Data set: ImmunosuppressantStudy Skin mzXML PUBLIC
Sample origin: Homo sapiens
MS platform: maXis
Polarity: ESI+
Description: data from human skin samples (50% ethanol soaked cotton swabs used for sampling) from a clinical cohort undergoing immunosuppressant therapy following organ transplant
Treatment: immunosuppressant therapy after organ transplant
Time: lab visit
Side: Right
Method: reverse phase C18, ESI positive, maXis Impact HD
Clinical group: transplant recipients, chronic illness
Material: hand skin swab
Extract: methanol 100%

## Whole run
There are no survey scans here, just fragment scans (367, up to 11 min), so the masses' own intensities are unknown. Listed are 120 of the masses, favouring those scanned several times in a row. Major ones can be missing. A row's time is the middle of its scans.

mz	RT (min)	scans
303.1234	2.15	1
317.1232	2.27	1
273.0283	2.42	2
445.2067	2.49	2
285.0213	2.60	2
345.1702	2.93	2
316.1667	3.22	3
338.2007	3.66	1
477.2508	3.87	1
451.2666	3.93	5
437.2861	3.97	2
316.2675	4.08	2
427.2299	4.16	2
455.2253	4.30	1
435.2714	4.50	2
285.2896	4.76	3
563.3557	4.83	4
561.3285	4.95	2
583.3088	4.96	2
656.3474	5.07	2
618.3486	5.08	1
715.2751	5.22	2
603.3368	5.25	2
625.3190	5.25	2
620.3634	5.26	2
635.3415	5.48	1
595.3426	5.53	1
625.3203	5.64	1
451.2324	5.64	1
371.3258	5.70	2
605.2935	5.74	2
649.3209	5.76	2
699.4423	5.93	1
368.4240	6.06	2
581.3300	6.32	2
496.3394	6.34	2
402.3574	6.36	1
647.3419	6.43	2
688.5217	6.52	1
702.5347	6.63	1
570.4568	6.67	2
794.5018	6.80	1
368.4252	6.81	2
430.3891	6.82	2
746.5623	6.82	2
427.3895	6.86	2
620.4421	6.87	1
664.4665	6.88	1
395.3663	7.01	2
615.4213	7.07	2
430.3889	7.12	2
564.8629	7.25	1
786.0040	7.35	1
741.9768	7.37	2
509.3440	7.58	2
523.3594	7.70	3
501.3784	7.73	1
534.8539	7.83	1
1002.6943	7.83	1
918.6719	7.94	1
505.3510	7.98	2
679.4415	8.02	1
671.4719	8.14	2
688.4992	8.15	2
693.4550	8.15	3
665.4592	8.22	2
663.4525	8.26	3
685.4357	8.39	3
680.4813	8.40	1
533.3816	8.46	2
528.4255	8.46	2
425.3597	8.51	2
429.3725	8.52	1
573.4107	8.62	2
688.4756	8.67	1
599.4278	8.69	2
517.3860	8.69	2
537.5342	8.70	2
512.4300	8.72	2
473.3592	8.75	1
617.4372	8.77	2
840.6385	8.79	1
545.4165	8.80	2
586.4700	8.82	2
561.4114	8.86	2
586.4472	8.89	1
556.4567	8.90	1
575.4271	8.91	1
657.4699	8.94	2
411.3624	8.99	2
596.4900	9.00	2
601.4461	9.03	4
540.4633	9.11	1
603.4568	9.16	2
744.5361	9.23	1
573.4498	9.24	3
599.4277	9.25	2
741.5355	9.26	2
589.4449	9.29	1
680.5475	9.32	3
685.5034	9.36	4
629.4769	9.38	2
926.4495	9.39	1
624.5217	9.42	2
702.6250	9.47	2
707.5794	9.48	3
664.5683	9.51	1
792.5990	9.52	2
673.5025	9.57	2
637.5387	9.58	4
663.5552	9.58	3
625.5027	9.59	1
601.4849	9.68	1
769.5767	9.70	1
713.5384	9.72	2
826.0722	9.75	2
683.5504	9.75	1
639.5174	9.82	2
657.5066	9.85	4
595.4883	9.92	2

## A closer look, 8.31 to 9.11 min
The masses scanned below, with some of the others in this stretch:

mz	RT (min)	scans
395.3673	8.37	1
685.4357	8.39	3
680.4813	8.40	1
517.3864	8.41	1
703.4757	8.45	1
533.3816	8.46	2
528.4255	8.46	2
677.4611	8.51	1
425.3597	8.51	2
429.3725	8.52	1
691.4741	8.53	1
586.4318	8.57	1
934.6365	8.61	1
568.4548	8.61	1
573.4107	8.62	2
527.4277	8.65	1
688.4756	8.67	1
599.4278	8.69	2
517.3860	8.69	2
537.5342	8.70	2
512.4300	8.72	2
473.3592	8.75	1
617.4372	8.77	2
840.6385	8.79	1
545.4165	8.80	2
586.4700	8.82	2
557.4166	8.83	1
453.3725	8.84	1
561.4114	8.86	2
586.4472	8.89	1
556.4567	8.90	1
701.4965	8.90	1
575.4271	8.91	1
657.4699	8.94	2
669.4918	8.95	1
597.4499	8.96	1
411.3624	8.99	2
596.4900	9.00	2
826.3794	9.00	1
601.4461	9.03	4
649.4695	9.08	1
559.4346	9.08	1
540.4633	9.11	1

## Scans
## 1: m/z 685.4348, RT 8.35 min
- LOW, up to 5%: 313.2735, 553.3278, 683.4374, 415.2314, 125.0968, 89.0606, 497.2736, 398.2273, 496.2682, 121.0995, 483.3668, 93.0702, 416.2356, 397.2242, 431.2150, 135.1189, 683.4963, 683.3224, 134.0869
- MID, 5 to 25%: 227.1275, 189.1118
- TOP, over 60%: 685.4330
The ion is C42H63NaO4P+. This ion alone may not settle the call.

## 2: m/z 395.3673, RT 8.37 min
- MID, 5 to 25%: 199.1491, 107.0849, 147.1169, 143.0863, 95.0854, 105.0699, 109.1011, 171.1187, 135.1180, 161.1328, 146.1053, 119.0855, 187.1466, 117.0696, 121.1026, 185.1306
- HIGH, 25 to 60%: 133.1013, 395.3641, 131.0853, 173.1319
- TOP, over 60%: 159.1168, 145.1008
Tentative composition C29H47+. Likely class: Steroids and steroid derivatives.
Candidates, with the chance of each:
- Ikshusterol, CCC(CCC(C)C1CCC2C3C(O)C=C4CC(O)CCC4(C)C3CCC12C)C(C)C as [M+H-2H2O]+ 19%
- Stigmast-4-ene-3,6-diol, CCC(CCC(C)C1CCC2C3CC(O)C4=CC(O)CCC4(C)C3CCC12C)C(C)C as [M+H-2H2O]+ 4%
- CCC(CCC(C)C1CCC2C3C=CC4=CC=CCC4(C)C3CCC12C)C(C)C as [M+H]+ 4%
- none of these 73%
Assigned peaks:
- 395.3641 = C29H47+ (precursor)
- 199.1491 = C15H19+
- 173.1319 = C13H17+
- 161.1328 = C12H17+
- 159.1168 = C12H15+
- 147.1169 = C11H15+
- 145.1008 = C11H13+
- 143.0863 = C11H11+
- 133.1013 = C10H13+
- 131.0853 = C10H11+
- 119.0855 = C9H11+
- 117.0696 = C9H9+
- 109.1011 = C8H13+
- 107.0849 = C8H11+
- 105.0699 = C8H9+
- 95.0854 = C7H11+

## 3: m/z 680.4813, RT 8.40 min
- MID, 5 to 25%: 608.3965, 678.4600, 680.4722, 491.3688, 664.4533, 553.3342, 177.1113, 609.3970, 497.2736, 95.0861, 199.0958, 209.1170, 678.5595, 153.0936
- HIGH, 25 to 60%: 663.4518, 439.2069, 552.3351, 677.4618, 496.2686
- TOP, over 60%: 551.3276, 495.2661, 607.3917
[M+NH4]+ of C42H63O4P, probably Tris(2,4-di-tert-butylphenyl)phosphate, CC(C)(C)c1ccc(OP(=O)(Oc2ccc(C(C)(C)C)cc2C(C)(C)C)Oc2ccc(C(C)(C)C)cc2C(C)(C)C)c(C(C)(C)C)c1. Likely class: Organic phosphoric acids and derivatives.
Candidates for C42H63O4P [M+NH4]+, with the chance of each:
- Tris(2,4-di-tert-butylphenyl)phosphate, CC(C)(C)c1ccc(OP(=O)(Oc2ccc(C(C)(C)C)cc2C(C)(C)C)Oc2ccc(C(C)(C)C)cc2C(C)(C)C)c(C(C)(C)C)c1 71%
- none of these 29%
Assigned peaks:
- 663.4518 = C42H64O4P+ loss of NH3
- 607.3917 = C38H56O4P+ loss of C4H11N
- 552.3351 = C34H49O4P+•
- 551.3276 = C34H48O4P+
- 495.2661 = C30H40O4P+
- 95.0861 = C7H11+

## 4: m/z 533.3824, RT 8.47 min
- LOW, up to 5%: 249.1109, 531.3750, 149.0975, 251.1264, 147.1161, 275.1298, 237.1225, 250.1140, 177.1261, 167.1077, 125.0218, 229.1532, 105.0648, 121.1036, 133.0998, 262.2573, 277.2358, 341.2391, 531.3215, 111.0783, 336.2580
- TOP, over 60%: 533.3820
The ion is C30H54NaO6+. This ion alone may not settle the call.

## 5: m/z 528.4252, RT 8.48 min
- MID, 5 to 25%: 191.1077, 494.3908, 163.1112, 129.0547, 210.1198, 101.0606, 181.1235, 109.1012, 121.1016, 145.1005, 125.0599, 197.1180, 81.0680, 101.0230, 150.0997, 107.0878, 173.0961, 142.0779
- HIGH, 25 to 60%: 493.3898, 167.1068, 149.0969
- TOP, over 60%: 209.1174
Likely formula C30H54O6 ([M+NH4]+, ion C30H58NO6+).
Assigned peaks:
- 493.3898 = C30H53O5+ loss of H2O + NH3
- 209.1174 = C12H17O3+
- 197.1180 = C11H17O3+
- 191.1077 = C12H15O2+
- 181.1235 = C11H17O2+
- 173.0961 = C12H13O+
- 167.1068 = C10H15O2+
- 163.1112 = C11H15O+
- 149.0969 = C10H13O+
- 145.1005 = C11H13+
- 129.0547 = C6H9O3+
- 125.0599 = C7H9O2+
- 121.1016 = C9H13+
- 109.1012 = C8H13+
- 101.0606 = C5H9O2+
- 101.0230 = C4H5O3+

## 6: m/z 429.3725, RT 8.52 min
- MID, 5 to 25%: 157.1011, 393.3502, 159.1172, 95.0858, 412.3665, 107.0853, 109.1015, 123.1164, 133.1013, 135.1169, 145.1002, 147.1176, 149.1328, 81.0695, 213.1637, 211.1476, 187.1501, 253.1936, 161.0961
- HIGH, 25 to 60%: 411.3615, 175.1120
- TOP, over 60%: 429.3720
[M+H]+ of C29H48O2; a weak lead is CCC(CCC(C)C1CCC2C3C(=O)C=C4CC(O)CCC4(C)C3CCC12C)C(C)C or something close to it. Likely class: Steroids and steroid derivatives.
Candidates for C29H48O2 [M+H]+, with the chance of each:
- CCC(CCC(C)C1CCC2C3C(=O)C=C4CC(O)CCC4(C)C3CCC12C)C(C)C 24%
- 6alpha-hydroxystigmast-4-en-3-one, CCC(CCC(C)C1CCC2C3CC(O)C4=CC(=O)CCC4(C)C3CCC12C)C(C)C 10%
- CCC(CCC(C)C1CCC2C3C(C=O)=C4CC(O)CCC4(C)C3CCC12C)C(C)C 5%
- none of these 61%
Assigned peaks:
- 429.3720 = C29H49O2+ (precursor)
- 411.3615 = C29H47O+ loss of H2O
- 393.3502 = C29H45+ loss of 2 H2O
- 213.1637 = C16H21+
- 211.1476 = C16H19+
- 175.1120 = C12H15O+
- 161.0961 = C11H13O+
- 159.1172 = C12H15+
- 157.1011 = C12H13+
- 149.1328 = C11H17+
- 147.1176 = C11H15+
- 135.1169 = C10H15+
- 133.1013 = C10H13+
- 123.1164 = C9H15+
- 109.1015 = C8H13+
- 107.0853 = C8H11+
- 95.0858 = C7H11+
- 81.0695 = C6H9+

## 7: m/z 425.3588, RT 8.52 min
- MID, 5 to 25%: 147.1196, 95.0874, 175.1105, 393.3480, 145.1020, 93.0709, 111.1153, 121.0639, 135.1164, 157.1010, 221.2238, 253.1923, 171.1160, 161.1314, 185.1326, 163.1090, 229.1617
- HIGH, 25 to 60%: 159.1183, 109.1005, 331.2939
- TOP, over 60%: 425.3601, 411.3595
Small ions: 157.1010 C12H13+, 145.1020 C11H13+, 135.1164 C10H15+, 109.1005 C8H13+, 93.0709 C7H9+.

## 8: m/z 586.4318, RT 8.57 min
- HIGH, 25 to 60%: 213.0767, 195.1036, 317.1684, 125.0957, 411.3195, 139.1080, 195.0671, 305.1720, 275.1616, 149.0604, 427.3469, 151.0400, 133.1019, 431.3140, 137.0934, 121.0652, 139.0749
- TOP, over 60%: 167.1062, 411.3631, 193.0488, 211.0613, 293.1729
Small ions: 133.1019 C10H13+, 121.0652 C8H9O+.

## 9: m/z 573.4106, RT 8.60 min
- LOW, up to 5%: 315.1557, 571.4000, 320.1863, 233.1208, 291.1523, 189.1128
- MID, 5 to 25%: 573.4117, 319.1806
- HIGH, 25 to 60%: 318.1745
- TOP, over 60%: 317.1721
Likely formula C33H58O6 ([M+Na]+, ion C33H58NaO6+).
Assigned peaks:
- 573.4117 = C33H58NaO6+ (precursor)
- 317.1721 = C17H26NaO4+

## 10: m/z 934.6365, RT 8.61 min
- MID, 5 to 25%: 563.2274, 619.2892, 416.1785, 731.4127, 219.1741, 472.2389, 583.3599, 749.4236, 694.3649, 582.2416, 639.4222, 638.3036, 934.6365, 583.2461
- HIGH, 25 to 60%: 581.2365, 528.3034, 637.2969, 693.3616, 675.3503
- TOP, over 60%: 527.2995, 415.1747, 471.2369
Tentatively CC(C)(C)c1cc(CCC(=O)OCC(CO)(COC(=O)CCc2cc(C(C)(C)C)c(O)c(C(C)(C)C)c2)COC(=O)CCc2cc(C(C)(C)C)c(O)c(C(C)(C)C)c2)cc(C(C)(C)C)c1O (C56H84O10, [M+NH4]+).
Assigned peaks:
- 934.6365 = C56H88NO10+ (precursor)
- 749.4236 = C44H61O10+
- 693.3616 = C40H53O10+
- 639.4222 = C39H59O7+
- 637.2969 = C36H45O10+
- 583.3599 = C35H51O7+
- 581.2365 = C32H37O10+
- 527.2995 = C31H43O7+
- 471.2369 = C27H35O7+
- 415.1747 = C23H27O7+
- 219.1741 = C15H23O+

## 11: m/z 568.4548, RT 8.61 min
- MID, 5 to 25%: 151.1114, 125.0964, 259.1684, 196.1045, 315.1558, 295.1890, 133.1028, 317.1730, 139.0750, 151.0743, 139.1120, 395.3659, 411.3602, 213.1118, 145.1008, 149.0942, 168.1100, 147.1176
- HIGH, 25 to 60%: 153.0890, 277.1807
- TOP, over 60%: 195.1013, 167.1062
Comes out with scan 9, and together they fit one molecule, C33H58O6, as [M+Na]+ there and [M+NH4]+ here. The ion is then C33H62NO6+.
Assigned peaks:
- 295.1890 = C17H27O4+
- 277.1807 = C17H25O3+
- 259.1684 = C17H23O2+
- 213.1118 = C11H17O4+
- 195.1013 = C11H15O3+
- 167.1062 = C10H15O2+
- 151.1114 = C10H15O+
- 147.1176 = C11H15+
- 145.1008 = C11H13+
- 139.1120 = C9H15O+
- 139.0750 = C8H11O2+
- 125.0964 = C8H13O+

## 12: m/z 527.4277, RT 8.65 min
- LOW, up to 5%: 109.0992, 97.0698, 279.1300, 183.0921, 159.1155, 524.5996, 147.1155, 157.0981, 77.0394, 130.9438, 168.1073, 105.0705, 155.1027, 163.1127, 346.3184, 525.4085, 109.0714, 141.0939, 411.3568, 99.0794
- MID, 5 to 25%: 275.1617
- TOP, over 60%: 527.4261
Small ions: 163.1127 C11H15O+, 105.0705 C8H9+, 77.0394 C6H5+.

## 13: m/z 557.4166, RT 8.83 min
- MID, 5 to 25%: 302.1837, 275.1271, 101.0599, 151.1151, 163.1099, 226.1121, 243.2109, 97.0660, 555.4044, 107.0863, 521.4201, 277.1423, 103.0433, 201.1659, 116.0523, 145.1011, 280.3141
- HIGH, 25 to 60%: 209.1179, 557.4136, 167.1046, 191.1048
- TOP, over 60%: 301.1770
Small ions: 145.1011 C11H13+, 107.0863 C8H11+.

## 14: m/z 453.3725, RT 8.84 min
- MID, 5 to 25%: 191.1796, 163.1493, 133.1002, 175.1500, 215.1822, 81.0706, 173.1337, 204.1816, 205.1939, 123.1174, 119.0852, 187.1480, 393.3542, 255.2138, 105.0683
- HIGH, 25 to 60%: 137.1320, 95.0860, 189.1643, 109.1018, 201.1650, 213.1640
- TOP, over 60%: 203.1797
The ion is C31H49O2+. Likely class: Prenol lipids.
Assigned peaks:
- 393.3542 = C29H45+ loss of C2H4O2
- 213.1640 = C16H21+
- 205.1939 = C15H25+
- 203.1797 = C15H23+
- 201.1650 = C15H21+
- 191.1796 = C14H23+
- 189.1643 = C14H21+
- 187.1480 = C14H19+
- 173.1337 = C13H17+
- 163.1493 = C12H19+
- 137.1320 = C10H17+
- 133.1002 = C10H13+
- 123.1174 = C9H15+
- 119.0852 = C9H11+
- 109.1018 = C8H13+
- 95.0860 = C7H11+
- 81.0706 = C6H9+

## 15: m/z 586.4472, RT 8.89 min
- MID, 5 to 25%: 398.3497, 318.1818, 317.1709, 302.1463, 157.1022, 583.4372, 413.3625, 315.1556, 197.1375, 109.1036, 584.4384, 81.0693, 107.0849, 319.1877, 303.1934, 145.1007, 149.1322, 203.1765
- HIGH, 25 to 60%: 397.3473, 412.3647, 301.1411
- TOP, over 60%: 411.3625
Tentative composition C36H60NO5+.
Assigned peaks:
- 413.3625 = C25H49O4+
- 411.3625 = C29H47O+
- 397.3473 = C28H45O+
- 157.1022 = C12H13+
- 149.1322 = C11H17+
- 145.1007 = C11H13+
- 107.0849 = C8H11+
- 81.0693 = C6H9+

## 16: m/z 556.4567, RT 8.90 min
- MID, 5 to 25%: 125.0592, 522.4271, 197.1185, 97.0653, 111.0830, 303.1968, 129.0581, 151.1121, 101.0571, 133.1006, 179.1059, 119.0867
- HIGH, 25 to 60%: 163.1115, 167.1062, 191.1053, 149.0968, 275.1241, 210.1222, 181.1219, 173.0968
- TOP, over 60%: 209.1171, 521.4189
Tentative composition C32H62NO6+.
Assigned peaks:
- 522.4271 = C32H58O5+•
- 521.4189 = C32H57O5+ loss of H2O + NH3
- 303.1968 = C19H27O3+
- 209.1171 = C12H17O3+
- 197.1185 = C11H17O3+
- 181.1219 = C11H17O2+
- 179.1059 = C11H15O2+
- 173.0968 = C12H13O+
- 167.1062 = C10H15O2+
- 163.1115 = C11H15O+
- 151.1121 = C10H15O+
- 149.0968 = C10H13O+
- 133.1006 = C10H13+
- 125.0592 = C7H9O2+
- 97.0653 = C6H9O+

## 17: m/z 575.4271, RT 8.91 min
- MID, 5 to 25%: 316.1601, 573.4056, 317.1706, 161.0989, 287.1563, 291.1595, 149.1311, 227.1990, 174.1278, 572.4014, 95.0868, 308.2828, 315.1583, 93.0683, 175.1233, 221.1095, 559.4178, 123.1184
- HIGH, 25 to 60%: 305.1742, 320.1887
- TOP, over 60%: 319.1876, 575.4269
Tentative composition C33H60NaO6+. This spectrum alone may not be enough to confirm it.
Assigned peaks:
- 575.4269 = C33H60NaO6+ (precursor)
- 319.1876 = C17H28NaO4+
- 317.1706 = C17H26NaO4+
- 291.1595 = C17H23O4+

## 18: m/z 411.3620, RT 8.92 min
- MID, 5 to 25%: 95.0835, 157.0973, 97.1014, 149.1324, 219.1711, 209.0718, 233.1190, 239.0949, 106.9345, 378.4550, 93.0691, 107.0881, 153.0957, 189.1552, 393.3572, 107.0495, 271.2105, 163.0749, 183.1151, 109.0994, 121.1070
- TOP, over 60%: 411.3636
Tentative composition C29H47O+.

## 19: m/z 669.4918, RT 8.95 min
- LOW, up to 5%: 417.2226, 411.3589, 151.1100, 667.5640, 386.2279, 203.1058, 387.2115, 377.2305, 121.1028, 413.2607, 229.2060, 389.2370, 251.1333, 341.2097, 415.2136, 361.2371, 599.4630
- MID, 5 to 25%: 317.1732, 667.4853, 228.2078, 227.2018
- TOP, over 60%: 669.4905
Unknown.

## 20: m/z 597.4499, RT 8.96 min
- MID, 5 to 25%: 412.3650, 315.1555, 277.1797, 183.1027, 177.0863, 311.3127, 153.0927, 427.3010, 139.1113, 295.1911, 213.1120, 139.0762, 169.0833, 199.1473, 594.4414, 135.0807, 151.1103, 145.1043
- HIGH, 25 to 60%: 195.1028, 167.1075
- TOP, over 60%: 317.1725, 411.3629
Small ions: 139.0762 C8H11O2+.

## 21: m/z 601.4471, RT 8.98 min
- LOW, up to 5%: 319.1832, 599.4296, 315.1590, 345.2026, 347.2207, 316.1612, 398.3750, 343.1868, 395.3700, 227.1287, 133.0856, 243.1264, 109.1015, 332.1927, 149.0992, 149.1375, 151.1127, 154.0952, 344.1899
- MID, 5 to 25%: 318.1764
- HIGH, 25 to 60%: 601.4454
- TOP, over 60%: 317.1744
Likely formula C35H62O6 ([M+Na]+, ion C35H62NaO6+). This ion alone may not settle the call.

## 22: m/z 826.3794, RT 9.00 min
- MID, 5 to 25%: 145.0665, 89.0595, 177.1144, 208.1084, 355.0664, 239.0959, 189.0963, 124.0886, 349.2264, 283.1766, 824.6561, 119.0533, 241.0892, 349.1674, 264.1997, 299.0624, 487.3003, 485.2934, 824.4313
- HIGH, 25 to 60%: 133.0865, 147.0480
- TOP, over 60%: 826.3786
Small ions: 133.0865 C6H13O3+, 89.0595 C4H9O2+. Commonly read as 133.0865 (polyethylene glycol unit), 89.0595 (polyethylene glycol unit), though other structures fit.

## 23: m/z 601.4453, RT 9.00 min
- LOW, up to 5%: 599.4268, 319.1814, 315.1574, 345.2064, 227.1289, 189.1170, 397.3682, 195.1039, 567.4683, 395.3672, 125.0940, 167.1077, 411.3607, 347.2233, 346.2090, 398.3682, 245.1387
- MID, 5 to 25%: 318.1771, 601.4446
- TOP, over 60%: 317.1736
Likely formula C35H62O6 ([M+Na]+, ion C35H62NaO6+). This ion alone may not settle the call.

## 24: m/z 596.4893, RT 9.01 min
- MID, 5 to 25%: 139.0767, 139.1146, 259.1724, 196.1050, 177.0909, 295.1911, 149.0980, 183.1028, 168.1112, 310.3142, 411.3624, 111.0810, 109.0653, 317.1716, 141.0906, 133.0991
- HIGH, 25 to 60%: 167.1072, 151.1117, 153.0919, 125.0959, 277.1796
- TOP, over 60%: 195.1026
Elutes with scan 21, and the two masses fit one molecule, C35H62O6, as [M+Na]+ there and [M+NH4]+ here. The ion is then C35H66NO6+.
Assigned peaks:
- 295.1911 = C17H27O4+
- 277.1796 = C17H25O3+
- 195.1026 = C11H15O3+
- 183.1028 = C10H15O3+
- 177.0909 = C11H13O2+
- 167.1072 = C10H15O2+
- 153.0919 = C9H13O2+
- 151.1117 = C10H15O+
- 141.0906 = C8H13O2+
- 125.0959 = C8H13O+
- 111.0810 = C7H11O+
- 109.0653 = C7H9O+

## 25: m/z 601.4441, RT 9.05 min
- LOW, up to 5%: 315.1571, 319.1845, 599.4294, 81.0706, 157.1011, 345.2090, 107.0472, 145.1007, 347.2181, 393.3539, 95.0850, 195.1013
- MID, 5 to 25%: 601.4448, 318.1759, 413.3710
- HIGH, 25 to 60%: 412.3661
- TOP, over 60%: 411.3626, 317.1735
Likely formula C35H62O6 ([M+Na]+, ion C35H62NaO6+). This ion alone may not settle the call.
Assigned peaks:
- 601.4448 = C35H62NaO6+ (precursor)
- 411.3626 = C29H47O+

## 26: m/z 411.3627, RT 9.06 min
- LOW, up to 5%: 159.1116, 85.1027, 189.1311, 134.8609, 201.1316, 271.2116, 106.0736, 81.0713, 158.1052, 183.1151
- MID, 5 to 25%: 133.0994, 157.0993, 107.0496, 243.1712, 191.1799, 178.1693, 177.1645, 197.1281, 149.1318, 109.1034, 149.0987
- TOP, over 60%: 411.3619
Tentative composition C29H47O+.

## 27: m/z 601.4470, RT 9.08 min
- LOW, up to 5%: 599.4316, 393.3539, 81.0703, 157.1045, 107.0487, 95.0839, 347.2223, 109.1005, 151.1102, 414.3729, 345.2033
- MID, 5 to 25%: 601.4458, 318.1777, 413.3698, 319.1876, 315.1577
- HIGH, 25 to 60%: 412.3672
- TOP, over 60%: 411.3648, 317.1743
Tentative composition C35H62NaO6+. This ion alone may not settle the call.
Assigned peaks:
- 601.4458 = C35H62NaO6+ (precursor)
- 411.3648 = C29H47O+
- 319.1876 = C17H28NaO4+

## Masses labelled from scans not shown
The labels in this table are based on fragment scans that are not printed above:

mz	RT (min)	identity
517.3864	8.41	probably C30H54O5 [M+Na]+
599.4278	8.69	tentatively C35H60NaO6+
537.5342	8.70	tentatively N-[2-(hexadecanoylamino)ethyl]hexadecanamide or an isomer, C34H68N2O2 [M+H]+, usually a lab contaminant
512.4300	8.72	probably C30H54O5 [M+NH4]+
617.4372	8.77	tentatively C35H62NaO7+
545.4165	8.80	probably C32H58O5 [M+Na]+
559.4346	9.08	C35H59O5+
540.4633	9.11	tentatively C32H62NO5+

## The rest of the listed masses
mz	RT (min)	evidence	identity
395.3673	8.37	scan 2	tentatively C29H47+
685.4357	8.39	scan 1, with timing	probably [M+Na]+ of the molecule that gives 680.4813 (likely Tris(2,4-di-tert-butylphenyl)phosphate), usually a lab contaminant
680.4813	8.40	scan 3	likely Tris(2,4-di-tert-butylphenyl)phosphate, C42H63O4P [M+NH4]+, usually a lab contaminant
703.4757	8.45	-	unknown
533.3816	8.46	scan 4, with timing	probably [M+Na]+ of the molecule that gives 528.4255 (C30H54O6)
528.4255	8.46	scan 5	probably C30H54O6 [M+NH4]+
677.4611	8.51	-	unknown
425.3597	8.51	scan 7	unknown
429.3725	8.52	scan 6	tentatively CCC(CCC(C)C1CCC2C3C(=O)C=C4CC(O)CCC4(C)C3CCC12C)C(C)C or an isomer, C29H48O2 [M+H]+
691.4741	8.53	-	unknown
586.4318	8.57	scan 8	unknown
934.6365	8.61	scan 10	tentatively CC(C)(C)c1cc(CCC(=O)OCC(CO)(COC(=O)CCc2cc(C(C)(C)C)c(O)c(C(C)(C)C)c2)COC(=O)CCc2cc(C(C)(C)C)c(O)c(C(C)(C)C)c2)cc(C(C)(C)C)c1O, C56H84O10 [M+NH4]+, usually a lab contaminant
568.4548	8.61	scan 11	probably C33H58O6 [M+NH4]+
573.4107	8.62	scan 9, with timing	probably [M+Na]+ of the molecule that gives 568.4548 (C33H58O6)
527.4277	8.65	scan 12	unknown
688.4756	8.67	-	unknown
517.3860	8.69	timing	probably [M+Na]+ of the molecule that gives 512.4300 (C30H54O5)
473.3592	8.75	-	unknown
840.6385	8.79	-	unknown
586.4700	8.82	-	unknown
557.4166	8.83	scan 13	unknown
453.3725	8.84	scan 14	C31H49O2+
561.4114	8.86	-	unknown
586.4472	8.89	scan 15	tentatively C36H60NO5+
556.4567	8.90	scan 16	tentatively C32H62NO6+
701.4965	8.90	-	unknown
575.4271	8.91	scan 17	tentatively C33H60NaO6+
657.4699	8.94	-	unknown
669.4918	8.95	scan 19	unknown
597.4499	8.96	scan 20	unknown
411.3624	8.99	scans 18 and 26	tentatively C29H47O+
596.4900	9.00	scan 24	probably C35H62O6 [M+NH4]+
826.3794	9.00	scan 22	unknown
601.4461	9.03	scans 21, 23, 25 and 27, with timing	probably [M+Na]+ of the molecule that gives 596.4900 (C35H62O6)
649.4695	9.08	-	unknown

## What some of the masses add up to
- At 8.40 min, 2 masses probably come from one molecule, likely Tris(2,4-di-tert-butylphenyl)phosphate (C42H63O4P), usually a lab contaminant: 680.4813 [M+NH4]+ and 685.4357 [M+Na]+.
- At 8.46 min, 2 masses probably come from one molecule, C30H54O6: 528.4255 [M+NH4]+ and 533.3816 [M+Na]+.
- At 8.61 min, 2 masses probably come from one molecule, C33H58O6: 568.4548 [M+NH4]+ and 573.4107 [M+Na]+.
- At 8.72 min, 2 masses probably come from one molecule, C30H54O5: 512.4300 [M+NH4]+ and 517.3860 [M+Na]+.
- At 9.00 min, 2 masses probably come from one molecule, C35H62O6: 596.4900 [M+NH4]+ and 601.4461 [M+Na]+.